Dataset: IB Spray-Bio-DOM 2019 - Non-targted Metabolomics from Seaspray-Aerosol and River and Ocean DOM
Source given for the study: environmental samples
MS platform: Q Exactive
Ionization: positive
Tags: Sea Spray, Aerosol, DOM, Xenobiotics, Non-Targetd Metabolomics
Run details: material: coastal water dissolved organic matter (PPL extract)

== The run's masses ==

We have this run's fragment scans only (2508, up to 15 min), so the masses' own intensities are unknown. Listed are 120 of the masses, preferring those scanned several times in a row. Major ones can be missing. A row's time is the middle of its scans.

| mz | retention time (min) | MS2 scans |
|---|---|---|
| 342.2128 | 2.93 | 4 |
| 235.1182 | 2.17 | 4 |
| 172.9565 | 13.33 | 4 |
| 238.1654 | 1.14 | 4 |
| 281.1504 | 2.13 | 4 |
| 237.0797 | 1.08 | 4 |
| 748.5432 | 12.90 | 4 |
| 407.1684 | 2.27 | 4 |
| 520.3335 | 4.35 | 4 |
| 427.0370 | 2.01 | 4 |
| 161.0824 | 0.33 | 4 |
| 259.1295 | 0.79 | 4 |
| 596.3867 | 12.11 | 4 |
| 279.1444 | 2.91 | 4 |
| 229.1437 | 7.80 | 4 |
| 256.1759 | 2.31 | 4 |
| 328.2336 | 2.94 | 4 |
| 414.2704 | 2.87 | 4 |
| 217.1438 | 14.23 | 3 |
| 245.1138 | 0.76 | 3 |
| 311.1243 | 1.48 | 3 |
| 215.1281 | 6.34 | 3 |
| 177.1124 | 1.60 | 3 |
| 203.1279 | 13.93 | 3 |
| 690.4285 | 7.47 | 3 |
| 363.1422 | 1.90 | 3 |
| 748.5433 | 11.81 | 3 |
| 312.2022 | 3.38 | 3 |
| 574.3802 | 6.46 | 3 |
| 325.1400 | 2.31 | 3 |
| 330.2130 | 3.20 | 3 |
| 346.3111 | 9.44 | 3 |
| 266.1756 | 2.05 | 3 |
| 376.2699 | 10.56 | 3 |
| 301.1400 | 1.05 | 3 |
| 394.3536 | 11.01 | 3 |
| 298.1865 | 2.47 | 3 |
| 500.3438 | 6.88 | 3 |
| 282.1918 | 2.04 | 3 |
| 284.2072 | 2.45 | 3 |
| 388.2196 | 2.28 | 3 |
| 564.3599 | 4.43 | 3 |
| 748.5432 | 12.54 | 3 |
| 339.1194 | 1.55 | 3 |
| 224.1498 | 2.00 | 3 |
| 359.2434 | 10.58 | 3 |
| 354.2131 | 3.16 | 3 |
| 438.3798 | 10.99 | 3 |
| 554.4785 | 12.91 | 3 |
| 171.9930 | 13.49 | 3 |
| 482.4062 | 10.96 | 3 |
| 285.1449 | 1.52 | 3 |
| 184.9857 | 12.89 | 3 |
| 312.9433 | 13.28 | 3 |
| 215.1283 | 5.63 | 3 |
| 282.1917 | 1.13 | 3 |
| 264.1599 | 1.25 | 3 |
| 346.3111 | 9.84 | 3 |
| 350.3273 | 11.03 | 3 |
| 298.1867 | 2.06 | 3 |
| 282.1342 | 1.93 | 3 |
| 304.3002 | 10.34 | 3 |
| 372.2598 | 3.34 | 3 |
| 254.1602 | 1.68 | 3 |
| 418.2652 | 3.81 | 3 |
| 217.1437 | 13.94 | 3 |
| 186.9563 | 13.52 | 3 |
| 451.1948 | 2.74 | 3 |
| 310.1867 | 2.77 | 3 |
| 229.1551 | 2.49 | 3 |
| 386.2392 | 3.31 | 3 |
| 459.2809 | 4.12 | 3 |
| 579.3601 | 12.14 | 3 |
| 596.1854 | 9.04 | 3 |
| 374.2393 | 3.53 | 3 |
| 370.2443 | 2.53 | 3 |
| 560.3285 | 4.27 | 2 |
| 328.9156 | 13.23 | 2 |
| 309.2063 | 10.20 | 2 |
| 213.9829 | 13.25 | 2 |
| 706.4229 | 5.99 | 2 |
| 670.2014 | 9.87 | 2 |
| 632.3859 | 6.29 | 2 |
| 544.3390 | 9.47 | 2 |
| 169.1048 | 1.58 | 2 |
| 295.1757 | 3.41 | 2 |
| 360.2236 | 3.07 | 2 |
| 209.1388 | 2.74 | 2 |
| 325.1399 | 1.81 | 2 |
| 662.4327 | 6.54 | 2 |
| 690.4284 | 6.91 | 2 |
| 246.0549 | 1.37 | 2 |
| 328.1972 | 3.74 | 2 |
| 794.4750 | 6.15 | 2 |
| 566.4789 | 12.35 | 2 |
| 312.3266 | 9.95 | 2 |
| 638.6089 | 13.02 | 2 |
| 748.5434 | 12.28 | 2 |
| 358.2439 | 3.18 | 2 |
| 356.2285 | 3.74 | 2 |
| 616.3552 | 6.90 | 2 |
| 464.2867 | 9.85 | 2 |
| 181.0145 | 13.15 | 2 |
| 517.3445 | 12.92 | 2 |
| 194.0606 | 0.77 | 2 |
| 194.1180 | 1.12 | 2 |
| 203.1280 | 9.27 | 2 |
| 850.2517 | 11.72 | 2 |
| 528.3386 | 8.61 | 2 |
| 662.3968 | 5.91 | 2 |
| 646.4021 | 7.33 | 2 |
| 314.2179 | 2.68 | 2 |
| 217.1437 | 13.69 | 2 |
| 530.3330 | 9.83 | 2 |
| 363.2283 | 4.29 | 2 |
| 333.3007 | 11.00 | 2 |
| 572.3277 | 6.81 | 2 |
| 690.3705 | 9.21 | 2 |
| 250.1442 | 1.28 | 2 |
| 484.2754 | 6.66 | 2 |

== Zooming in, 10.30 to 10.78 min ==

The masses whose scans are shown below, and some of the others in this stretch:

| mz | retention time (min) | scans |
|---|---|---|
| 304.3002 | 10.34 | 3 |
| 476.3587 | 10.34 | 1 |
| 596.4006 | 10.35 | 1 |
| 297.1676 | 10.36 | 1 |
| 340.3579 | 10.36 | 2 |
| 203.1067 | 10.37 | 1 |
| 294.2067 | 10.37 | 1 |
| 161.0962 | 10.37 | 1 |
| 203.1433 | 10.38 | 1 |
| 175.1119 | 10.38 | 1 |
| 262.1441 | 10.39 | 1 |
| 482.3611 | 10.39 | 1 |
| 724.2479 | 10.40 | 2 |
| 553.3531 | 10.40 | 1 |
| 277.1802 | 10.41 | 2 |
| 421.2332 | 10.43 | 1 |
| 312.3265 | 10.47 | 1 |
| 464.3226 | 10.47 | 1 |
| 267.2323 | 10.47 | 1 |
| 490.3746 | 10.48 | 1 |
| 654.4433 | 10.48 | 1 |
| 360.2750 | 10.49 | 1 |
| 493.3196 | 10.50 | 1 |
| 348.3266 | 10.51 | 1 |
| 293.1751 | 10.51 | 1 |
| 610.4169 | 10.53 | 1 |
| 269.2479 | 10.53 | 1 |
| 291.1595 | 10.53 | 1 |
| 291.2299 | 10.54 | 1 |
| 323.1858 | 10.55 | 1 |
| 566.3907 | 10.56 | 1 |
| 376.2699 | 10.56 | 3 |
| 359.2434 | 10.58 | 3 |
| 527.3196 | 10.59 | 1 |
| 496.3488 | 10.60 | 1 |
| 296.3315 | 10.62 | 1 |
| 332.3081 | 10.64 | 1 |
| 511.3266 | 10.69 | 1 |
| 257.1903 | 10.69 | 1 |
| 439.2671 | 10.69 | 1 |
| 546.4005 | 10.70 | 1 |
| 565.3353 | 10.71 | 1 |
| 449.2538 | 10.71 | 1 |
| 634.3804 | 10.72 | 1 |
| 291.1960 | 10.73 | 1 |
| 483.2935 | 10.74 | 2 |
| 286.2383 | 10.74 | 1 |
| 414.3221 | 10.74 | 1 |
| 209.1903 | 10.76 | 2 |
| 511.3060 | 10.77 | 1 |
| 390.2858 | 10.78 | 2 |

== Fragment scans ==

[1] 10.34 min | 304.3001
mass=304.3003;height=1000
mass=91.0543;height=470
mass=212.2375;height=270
Benzododecinium, CCCCCCCCCCCC[N+](C)(C)Cc1ccccc1 or a close isomer (C21H38N, [M]+). Estimated probability 0.97. Likely class: Benzene and substituted derivatives.
Fragment ions: 91.0543 = C7H7+; 212.2375 = C14H30N+; 304.3003 = precursor

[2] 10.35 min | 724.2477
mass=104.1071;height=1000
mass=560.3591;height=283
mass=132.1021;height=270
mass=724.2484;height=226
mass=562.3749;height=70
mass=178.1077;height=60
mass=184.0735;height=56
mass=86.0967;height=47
Low-mass fragments fit 132.1021 C6H14NO2+, 104.1071 C5H14NO+. Possible markers: 104.1071 (choline).

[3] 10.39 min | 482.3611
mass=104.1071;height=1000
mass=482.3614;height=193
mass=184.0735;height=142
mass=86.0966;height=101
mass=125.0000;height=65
Likely the lipid LPC O-16:0 (C24H52NO6P, [M+H]+). Estimated probability 0.84.
Fragment ions: 86.0966 = C5H12N+; 104.1071 = C5H14NO+; 125.0000 = C2H6O4P+; 184.0735 = C5H15NO4P+; 482.3614 = precursor

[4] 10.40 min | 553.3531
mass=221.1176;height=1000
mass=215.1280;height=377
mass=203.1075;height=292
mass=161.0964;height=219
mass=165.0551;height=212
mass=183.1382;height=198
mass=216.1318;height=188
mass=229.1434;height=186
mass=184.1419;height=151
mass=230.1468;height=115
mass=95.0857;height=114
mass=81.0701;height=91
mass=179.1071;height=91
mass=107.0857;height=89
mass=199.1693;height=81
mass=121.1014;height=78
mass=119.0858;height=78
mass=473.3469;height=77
Tentative composition C34H49O6+. Estimated probability 0.55.
Fragment ions: 81.0701 = C6H9+; 95.0857 = C7H11+; 107.0857 = C8H11+; 119.0858 = C9H11+; 121.1014 = C9H13+; 161.0964 = C11H13O+; 165.0551 = C9H9O3+; 179.1071 = C11H15O2+; 183.1382 = C11H19O2+; 199.1693 = C12H23O2+; 203.1075 = C13H15O2+; 215.1280 = C11H19O4+; 221.1176 = C13H17O3+; 229.1434 = C12H21O4+

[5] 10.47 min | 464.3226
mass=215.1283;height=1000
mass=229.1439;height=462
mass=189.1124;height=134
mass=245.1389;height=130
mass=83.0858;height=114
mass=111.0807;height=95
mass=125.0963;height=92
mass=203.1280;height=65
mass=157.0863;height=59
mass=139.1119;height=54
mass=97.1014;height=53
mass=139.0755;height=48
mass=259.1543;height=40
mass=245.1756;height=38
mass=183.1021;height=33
C23H46NO8+; most likely C23H42O8 as [M+NH4]+. No structure assigned. Estimated probability 0.99.
Fragment ions: 83.0858 = C6H11+; 97.1014 = C7H13+; 111.0807 = C7H11O+; 125.0963 = C8H13O+; 139.0755 = C8H11O2+; 139.1119 = C9H15O+; 157.0863 = C8H13O3+; 189.1124 = C9H17O4+; 203.1280 = C10H19O4+; 215.1283 = C11H19O4+; 229.1439 = C12H21O4+; 245.1389 = C12H21O5+; 259.1543 = C13H23O5+

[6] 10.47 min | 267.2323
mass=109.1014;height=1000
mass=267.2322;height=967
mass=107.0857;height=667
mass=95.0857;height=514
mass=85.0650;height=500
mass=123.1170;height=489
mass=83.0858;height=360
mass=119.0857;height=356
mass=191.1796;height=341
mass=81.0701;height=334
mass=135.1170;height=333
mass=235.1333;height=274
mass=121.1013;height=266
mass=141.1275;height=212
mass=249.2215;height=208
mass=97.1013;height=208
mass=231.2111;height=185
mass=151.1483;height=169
C17H31O2+; most likely C17H30O2 as [M+H]+. No structure assigned. Estimated probability 0.79.
Fragment ions: 81.0701 = C6H9+; 83.0858 = C6H11+; 85.0650 = C5H9O+; 95.0857 = C7H11+; 97.1013 = C7H13+; 107.0857 = C8H11+; 109.1014 = C8H13+; 119.0857 = C9H11+; 121.1013 = C9H13+; 123.1170 = C9H15+; 135.1170 = C10H15+; 141.1275 = C9H17O+; 151.1483 = C11H19+; 191.1796 = C14H23+; 231.2111 = C17H27+; 249.2215 = C17H29O+; 267.2322 = precursor

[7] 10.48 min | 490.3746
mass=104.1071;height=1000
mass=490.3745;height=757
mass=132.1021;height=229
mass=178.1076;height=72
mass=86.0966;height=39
[M+H]+ of C26H51NO7; probably LDGCC 16:0, CCCCCCCCCCCCCCCC(=O)OCC(O)COC(OCC[N+](C)(C)C)C(=O)[O-] or a near isomer. Estimated probability 0.84.
Fragment ions: 104.1071 = C5H14NO+; 132.1021 = C6H14NO2+; 178.1076 = C7H16NO4+; 490.3745 = precursor

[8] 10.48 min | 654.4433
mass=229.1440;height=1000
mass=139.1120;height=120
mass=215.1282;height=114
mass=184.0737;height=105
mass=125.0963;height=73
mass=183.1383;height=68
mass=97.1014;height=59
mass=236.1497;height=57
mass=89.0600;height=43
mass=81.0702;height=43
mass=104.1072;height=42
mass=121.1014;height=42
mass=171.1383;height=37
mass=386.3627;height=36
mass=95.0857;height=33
C32H64NO12+; most likely C32H60O12 as [M+NH4]+. No structure assigned. Estimated probability 0.98.
Fragment ions: 81.0702 = C6H9+; 89.0600 = C4H9O2+; 97.1014 = C7H13+; 121.1014 = C9H13+; 125.0963 = C8H13O+; 139.1120 = C9H15O+; 183.1383 = C11H19O2+; 215.1282 = C11H19O4+; 229.1440 = C12H21O4+; 236.1497 = C10H22NO5+

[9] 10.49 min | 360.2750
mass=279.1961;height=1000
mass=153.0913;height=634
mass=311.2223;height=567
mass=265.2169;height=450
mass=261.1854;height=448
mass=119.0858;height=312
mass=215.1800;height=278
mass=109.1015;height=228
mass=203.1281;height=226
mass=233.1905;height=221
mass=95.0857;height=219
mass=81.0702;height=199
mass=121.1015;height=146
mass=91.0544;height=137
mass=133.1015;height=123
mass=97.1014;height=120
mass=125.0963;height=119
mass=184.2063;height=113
Ion formula C19H38NO5+; adduct and structure open. Estimated probability 1.00.
Fragment ions: 81.0702 = C6H9+; 91.0544 = C7H7+; 95.0857 = C7H11+; 97.1014 = C7H13+; 109.1015 = C8H13+; 119.0858 = C9H11+; 121.1015 = C9H13+; 125.0963 = C8H13O+; 153.0913 = C9H13O2+; 184.2063 = C12H26N+; 203.1281 = C10H19O4+; 215.1800 = C16H23+; 233.1905 = C16H25O+; 261.1854 = C17H25O2+; 265.2169 = C17H29O2+; 279.1961 = C17H27O3+; 311.2223 = C18H31O4+

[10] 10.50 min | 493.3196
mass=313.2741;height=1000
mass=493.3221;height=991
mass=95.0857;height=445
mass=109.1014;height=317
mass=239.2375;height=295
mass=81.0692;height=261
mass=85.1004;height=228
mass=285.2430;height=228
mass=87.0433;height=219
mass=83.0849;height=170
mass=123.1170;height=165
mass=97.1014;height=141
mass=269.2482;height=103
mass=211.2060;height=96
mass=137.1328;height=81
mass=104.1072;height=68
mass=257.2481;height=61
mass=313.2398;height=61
Low-mass fragments fit 137.1328 C10H17+, 123.1170 C9H15+, 109.1014 C8H13+, 104.1072 C5H14NO+, 97.1014 C7H13+, 95.0857 C7H11+.

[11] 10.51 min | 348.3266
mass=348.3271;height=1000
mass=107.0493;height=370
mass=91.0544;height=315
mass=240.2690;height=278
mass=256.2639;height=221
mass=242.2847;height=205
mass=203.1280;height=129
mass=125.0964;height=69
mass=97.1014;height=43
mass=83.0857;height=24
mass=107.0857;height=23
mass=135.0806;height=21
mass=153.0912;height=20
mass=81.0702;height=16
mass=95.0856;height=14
C23H42NO+; most likely C23H42NO as [M]+. No structure assigned. Estimated probability 0.86. Likely class: Benzene and substituted derivatives. This scan alone may not settle the call.
Fragment ions: 81.0702 = C6H9+; 83.0857 = C6H11+; 91.0544 = C7H7+; 97.1014 = C7H13+; 107.0493 = C7H7O+; 107.0857 = C8H11+; 125.0964 = C8H13O+; 135.0806 = C9H11O+; 240.2690 = C16H34N+; 242.2847 = C16H36N+; 256.2639 = C16H34NO+; 348.3271 = precursor

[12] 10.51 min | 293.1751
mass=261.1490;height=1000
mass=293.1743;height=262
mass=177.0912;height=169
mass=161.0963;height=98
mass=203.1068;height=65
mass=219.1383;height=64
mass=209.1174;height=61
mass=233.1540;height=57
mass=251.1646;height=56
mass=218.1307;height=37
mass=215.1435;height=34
C17H25O4+; most likely C17H24O4 as [M+H]+. No structure assigned. Estimated probability 0.85.
Fragment ions: 161.0963 = C11H13O+; 177.0912 = C11H13O2+; 203.1068 = C13H15O2+; 209.1174 = C12H17O3+; 219.1383 = C14H19O2+; 233.1540 = C15H21O2+; 251.1646 = C15H23O3+; 261.1490 = C16H21O3+; 293.1743 = precursor

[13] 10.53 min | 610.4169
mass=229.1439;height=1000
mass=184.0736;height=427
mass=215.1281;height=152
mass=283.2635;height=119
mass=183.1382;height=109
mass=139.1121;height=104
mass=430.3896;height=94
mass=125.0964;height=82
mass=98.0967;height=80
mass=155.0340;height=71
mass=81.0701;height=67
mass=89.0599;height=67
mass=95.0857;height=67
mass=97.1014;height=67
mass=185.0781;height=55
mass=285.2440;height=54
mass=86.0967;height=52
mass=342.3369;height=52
Low-mass fragments fit 155.0340 C7H7O4+, 139.1121 C9H15O+, 125.0964 C8H13O+, 98.0967 C6H12N+, 97.1014 C7H13+, 95.0857 C7H11+, 89.0599 C4H9O2+, 86.0967 C5H12N+, 81.0701 C6H9+.

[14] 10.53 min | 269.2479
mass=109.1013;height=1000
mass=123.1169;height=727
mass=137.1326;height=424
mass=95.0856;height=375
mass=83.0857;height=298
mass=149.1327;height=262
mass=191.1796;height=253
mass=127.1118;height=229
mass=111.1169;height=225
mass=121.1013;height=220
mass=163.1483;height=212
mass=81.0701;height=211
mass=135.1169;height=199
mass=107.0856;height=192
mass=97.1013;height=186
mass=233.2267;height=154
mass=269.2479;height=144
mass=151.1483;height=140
C17H33O2+; most likely C17H32O2 as [M+H]+. No structure assigned. Estimated probability 0.83.
Fragment ions: 81.0701 = C6H9+; 83.0857 = C6H11+; 95.0856 = C7H11+; 97.1013 = C7H13+; 107.0856 = C8H11+; 109.1013 = C8H13+; 111.1169 = C8H15+; 121.1013 = C9H13+; 123.1169 = C9H15+; 127.1118 = C8H15O+; 135.1169 = C10H15+; 137.1326 = C10H17+; 151.1483 = C11H19+; 191.1796 = C14H23+; 233.2267 = C17H29+; 269.2479 = precursor

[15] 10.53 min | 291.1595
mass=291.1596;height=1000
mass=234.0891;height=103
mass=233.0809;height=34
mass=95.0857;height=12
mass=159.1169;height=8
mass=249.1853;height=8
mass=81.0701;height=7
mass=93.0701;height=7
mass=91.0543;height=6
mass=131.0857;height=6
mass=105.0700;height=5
Ion formula C17H23O4+; adduct and structure open. Estimated probability 1.00.
Fragment ions: 81.0701 = C6H9+; 91.0543 = C7H7+; 93.0701 = C7H9+; 95.0857 = C7H11+; 105.0700 = C8H9+; 131.0857 = C10H11+; 159.1169 = C12H15+; 233.0809 = C13H13O4+; 234.0891 = C13H14O4+•; 291.1596 = precursor

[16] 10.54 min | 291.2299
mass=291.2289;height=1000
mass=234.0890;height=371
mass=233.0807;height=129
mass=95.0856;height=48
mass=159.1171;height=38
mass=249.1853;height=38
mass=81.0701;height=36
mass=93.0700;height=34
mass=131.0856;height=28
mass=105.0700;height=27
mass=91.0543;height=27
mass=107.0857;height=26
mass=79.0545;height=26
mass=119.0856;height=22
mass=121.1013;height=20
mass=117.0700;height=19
Comes out with scan 14, and the two masses fit one molecule, C17H32O2, as [M+H]+ there and [M+Na]+ here. The ion is then C17H32NaO2+.

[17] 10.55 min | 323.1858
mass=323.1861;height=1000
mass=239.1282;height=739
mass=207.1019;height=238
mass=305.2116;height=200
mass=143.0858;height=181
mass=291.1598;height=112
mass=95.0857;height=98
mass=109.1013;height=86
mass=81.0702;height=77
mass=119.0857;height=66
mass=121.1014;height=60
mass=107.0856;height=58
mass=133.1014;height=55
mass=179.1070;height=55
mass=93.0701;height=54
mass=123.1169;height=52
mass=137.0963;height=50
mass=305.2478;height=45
C18H27O5+; most likely C18H26O5 as [M+H]+. No structure assigned. Estimated probability 0.85.
Fragment ions: 81.0702 = C6H9+; 93.0701 = C7H9+; 95.0857 = C7H11+; 107.0856 = C8H11+; 109.1013 = C8H13+; 119.0857 = C9H11+; 121.1014 = C9H13+; 123.1169 = C9H15+; 137.0963 = C9H13O+; 143.0858 = C11H11+; 179.1070 = C11H15O2+; 207.1019 = C12H15O3+; 239.1282 = C13H19O4+; 291.1598 = C17H23O4+; 323.1861 = precursor

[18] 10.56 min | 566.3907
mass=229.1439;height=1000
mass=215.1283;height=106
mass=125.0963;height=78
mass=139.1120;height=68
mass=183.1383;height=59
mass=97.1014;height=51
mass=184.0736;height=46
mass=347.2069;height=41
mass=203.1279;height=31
C28H56NO10+; most likely C28H52O10 as [M+NH4]+. No structure assigned. Estimated probability 1.00.
Fragment ions: 97.1014 = C7H13+; 125.0963 = C8H13O+; 139.1120 = C9H15O+; 183.1383 = C11H19O2+; 215.1283 = C11H19O4+; 229.1439 = C12H21O4+; 347.2069 = C17H31O7+

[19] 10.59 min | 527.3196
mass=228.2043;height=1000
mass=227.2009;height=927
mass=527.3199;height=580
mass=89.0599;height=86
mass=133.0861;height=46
Tentative composition C26H48NaO9+. This ion alone may not settle the call.

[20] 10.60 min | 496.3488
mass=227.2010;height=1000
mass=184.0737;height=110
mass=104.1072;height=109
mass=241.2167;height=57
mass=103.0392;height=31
Tentative composition C24H50NO9+. This ion alone may not settle the call. Estimated probability 0.81.
Fragment ions: 104.1072 = C5H14NO+; 227.2010 = C14H27O2+; 241.2167 = C15H29O2+

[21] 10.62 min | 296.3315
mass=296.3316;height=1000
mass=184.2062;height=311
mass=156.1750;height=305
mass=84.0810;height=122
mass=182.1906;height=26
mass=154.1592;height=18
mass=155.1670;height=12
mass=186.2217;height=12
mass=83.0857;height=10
Ion formula C20H42N+; adduct and structure open. Estimated probability 1.00.
Fragment ions: 84.0810 = C5H10N+; 154.1592 = C10H20N+; 156.1750 = C10H22N+; 182.1906 = C12H24N+; 184.2062 = C12H26N+; 296.3316 = precursor

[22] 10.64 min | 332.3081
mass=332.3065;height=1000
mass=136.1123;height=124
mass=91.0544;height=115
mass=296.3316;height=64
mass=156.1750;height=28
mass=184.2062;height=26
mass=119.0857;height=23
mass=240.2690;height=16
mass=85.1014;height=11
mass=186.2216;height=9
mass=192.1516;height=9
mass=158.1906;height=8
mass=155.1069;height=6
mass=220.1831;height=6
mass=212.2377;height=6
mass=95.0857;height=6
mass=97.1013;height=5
Ion formula C20H43ClN+; adduct and structure open. This scan alone may not settle the call.

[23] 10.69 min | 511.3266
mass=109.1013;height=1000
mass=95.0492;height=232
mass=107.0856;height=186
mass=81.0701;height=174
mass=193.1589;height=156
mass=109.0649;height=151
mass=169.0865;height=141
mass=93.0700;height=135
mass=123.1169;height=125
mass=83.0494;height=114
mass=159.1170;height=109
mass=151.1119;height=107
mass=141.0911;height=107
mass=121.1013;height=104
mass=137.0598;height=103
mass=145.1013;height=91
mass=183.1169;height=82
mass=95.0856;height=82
C28H47O8+; most likely C28H46O8 as [M+H]+. No structure assigned. Estimated probability 0.93.
Fragment ions: 81.0701 = C6H9+; 83.0494 = C5H7O+; 93.0700 = C7H9+; 95.0492 = C6H7O+; 95.0856 = C7H11+; 107.0856 = C8H11+; 109.0649 = C7H9O+; 109.1013 = C8H13+; 121.1013 = C9H13+; 123.1169 = C9H15+; 137.0598 = C8H9O2+; 141.0911 = C8H13O2+; 145.1013 = C11H13+; 151.1119 = C10H15O+; 159.1170 = C12H15+; 169.0865 = C9H13O3+; 183.1169 = C14H15+; 193.1589 = C13H21O+

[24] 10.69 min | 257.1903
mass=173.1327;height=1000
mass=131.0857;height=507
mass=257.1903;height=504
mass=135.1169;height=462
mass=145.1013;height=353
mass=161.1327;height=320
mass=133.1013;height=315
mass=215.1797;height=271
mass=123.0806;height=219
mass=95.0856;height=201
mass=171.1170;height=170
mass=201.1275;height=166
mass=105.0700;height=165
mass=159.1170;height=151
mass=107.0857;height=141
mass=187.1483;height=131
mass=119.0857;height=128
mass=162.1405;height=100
Ion formula C18H25O+; adduct and structure open. Estimated probability 1.00.
Fragment ions: 95.0856 = C7H11+; 105.0700 = C8H9+; 107.0857 = C8H11+; 119.0857 = C9H11+; 123.0806 = C8H11O+; 131.0857 = C10H11+; 135.1169 = C10H15+; 145.1013 = C11H13+; 159.1170 = C12H15+; 161.1327 = C12H17+; 162.1405 = C12H18+•; 171.1170 = C13H15+; 173.1327 = C13H17+; 187.1483 = C14H19+; 201.1275 = C14H17O+; 215.1797 = C16H23+; 257.1903 = precursor

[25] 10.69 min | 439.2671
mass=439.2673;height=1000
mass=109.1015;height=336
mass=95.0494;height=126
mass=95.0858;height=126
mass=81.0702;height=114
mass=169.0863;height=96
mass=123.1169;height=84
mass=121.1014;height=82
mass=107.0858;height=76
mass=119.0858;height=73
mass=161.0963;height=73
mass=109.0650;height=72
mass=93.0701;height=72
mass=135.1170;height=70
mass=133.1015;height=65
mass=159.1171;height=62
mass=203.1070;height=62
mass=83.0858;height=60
C22H40NaO7+; most likely C22H40O7 as [M+Na]+. No structure assigned. This ion alone may not settle the call. Estimated probability 0.75.
Fragment ions: 81.0702 = C6H9+; 83.0858 = C6H11+; 93.0701 = C7H9+; 95.0494 = C6H7O+; 95.0858 = C7H11+; 107.0858 = C8H11+; 109.0650 = C7H9O+; 109.1015 = C8H13+; 119.0858 = C9H11+; 121.1014 = C9H13+; 123.1169 = C9H15+; 135.1170 = C10H15+; 159.1171 = C12H15+; 161.0963 = C11H13O+; 169.0863 = C9H13O3+; 203.1070 = C13H15O2+; 439.2673 = precursor

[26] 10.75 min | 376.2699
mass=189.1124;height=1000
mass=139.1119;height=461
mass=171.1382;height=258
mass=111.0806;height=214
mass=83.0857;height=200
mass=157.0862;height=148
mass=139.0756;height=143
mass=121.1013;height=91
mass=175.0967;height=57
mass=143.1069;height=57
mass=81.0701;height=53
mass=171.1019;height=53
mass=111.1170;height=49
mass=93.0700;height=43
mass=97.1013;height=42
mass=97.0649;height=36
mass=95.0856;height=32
C19H38NO6+; most likely C19H34O6 as [M+NH4]+. No structure assigned. Estimated probability 0.99. Likely class: Fatty Acyls.
Fragment ions: 81.0701 = C6H9+; 83.0857 = C6H11+; 93.0700 = C7H9+; 97.1013 = C7H13+; 111.0806 = C7H11O+; 111.1170 = C8H15+; 121.1013 = C9H13+; 139.0756 = C8H11O2+; 139.1119 = C9H15O+; 143.1069 = C8H15O2+; 157.0862 = C8H13O3+; 171.1019 = C9H15O3+; 171.1382 = C10H19O2+; 175.0967 = C8H15O4+; 189.1124 = C9H17O4+

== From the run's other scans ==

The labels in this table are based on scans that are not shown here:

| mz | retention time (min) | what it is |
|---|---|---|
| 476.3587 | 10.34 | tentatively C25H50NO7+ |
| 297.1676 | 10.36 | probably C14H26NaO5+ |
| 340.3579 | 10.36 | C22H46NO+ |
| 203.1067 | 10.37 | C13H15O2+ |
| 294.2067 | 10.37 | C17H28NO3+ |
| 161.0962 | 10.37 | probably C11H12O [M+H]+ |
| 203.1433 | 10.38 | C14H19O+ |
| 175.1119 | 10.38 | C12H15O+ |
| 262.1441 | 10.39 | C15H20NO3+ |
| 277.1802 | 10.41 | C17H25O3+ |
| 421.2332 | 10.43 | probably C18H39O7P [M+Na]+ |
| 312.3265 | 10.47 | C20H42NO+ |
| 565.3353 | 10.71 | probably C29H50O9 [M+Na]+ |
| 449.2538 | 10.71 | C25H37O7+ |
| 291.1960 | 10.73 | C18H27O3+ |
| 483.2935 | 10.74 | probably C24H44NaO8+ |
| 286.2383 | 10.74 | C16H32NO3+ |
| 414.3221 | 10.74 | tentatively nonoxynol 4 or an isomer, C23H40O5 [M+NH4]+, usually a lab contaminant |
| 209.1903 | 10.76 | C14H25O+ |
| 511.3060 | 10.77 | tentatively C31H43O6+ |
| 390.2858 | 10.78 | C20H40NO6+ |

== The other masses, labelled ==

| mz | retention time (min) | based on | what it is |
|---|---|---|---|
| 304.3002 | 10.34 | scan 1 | Benzododecinium or an isomer, C21H38N [M]+, usually a lab contaminant |
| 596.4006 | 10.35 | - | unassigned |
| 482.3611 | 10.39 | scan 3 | likely LPC O-16:0, C24H52NO6P [M+H]+ |
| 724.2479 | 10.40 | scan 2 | unassigned |
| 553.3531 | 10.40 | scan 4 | tentatively C34H49O6+ |
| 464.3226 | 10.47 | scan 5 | probably C23H42O8 [M+NH4]+ |
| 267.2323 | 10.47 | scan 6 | probably C17H30O2 [M+H]+ |
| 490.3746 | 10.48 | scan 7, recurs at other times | likely LDGCC 16:0 or an isomer, C26H51NO7 [M+H]+ (perhaps background, or a peak's tail) |
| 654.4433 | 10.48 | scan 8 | probably C32H60O12 [M+NH4]+ |
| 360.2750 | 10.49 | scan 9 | C19H38NO5+ |
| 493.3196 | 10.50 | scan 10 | unassigned |
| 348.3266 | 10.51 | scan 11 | probably C23H42NO [M]+ |
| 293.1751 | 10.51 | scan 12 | probably C17H24O4 [M+H]+ |
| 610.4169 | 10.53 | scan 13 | unassigned |
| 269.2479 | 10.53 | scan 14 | probably C17H32O2 [M+H]+ |
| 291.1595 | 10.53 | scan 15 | C17H23O4+ |
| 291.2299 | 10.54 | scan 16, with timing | probably [M+Na]+ of the molecule that gives 269.2479 (C17H32O2) |
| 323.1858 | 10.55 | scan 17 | probably C18H26O5 [M+H]+ |
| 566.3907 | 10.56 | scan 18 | probably C28H52O10 [M+NH4]+ |
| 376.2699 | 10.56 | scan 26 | probably C19H34O6 [M+NH4]+ |
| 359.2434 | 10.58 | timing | probably [M+H]+ of the molecule that gives 376.2699 (C19H34O6) |
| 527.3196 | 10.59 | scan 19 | tentatively C26H48NaO9+ |
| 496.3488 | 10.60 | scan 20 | tentatively C24H50NO9+ |
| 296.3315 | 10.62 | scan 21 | C20H42N+ |
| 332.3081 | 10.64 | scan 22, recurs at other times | probably C20H43ClN+ (perhaps background, or a peak's tail) |
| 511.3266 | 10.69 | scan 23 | probably C28H46O8 [M+H]+ |
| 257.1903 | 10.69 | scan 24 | C18H25O+ |
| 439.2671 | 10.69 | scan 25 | probably C22H40O7 [M+Na]+ |
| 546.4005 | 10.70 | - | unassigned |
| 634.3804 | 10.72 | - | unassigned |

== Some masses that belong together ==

- At 10.53 min, 2 masses probably come from one molecule, C17H32O2: 269.2479 [M+H]+ and 291.2299 [M+Na]+.
- At 10.56 min, 2 masses probably come from one molecule, C19H34O6: 376.2699 [M+NH4]+ and 359.2434 [M+H]+.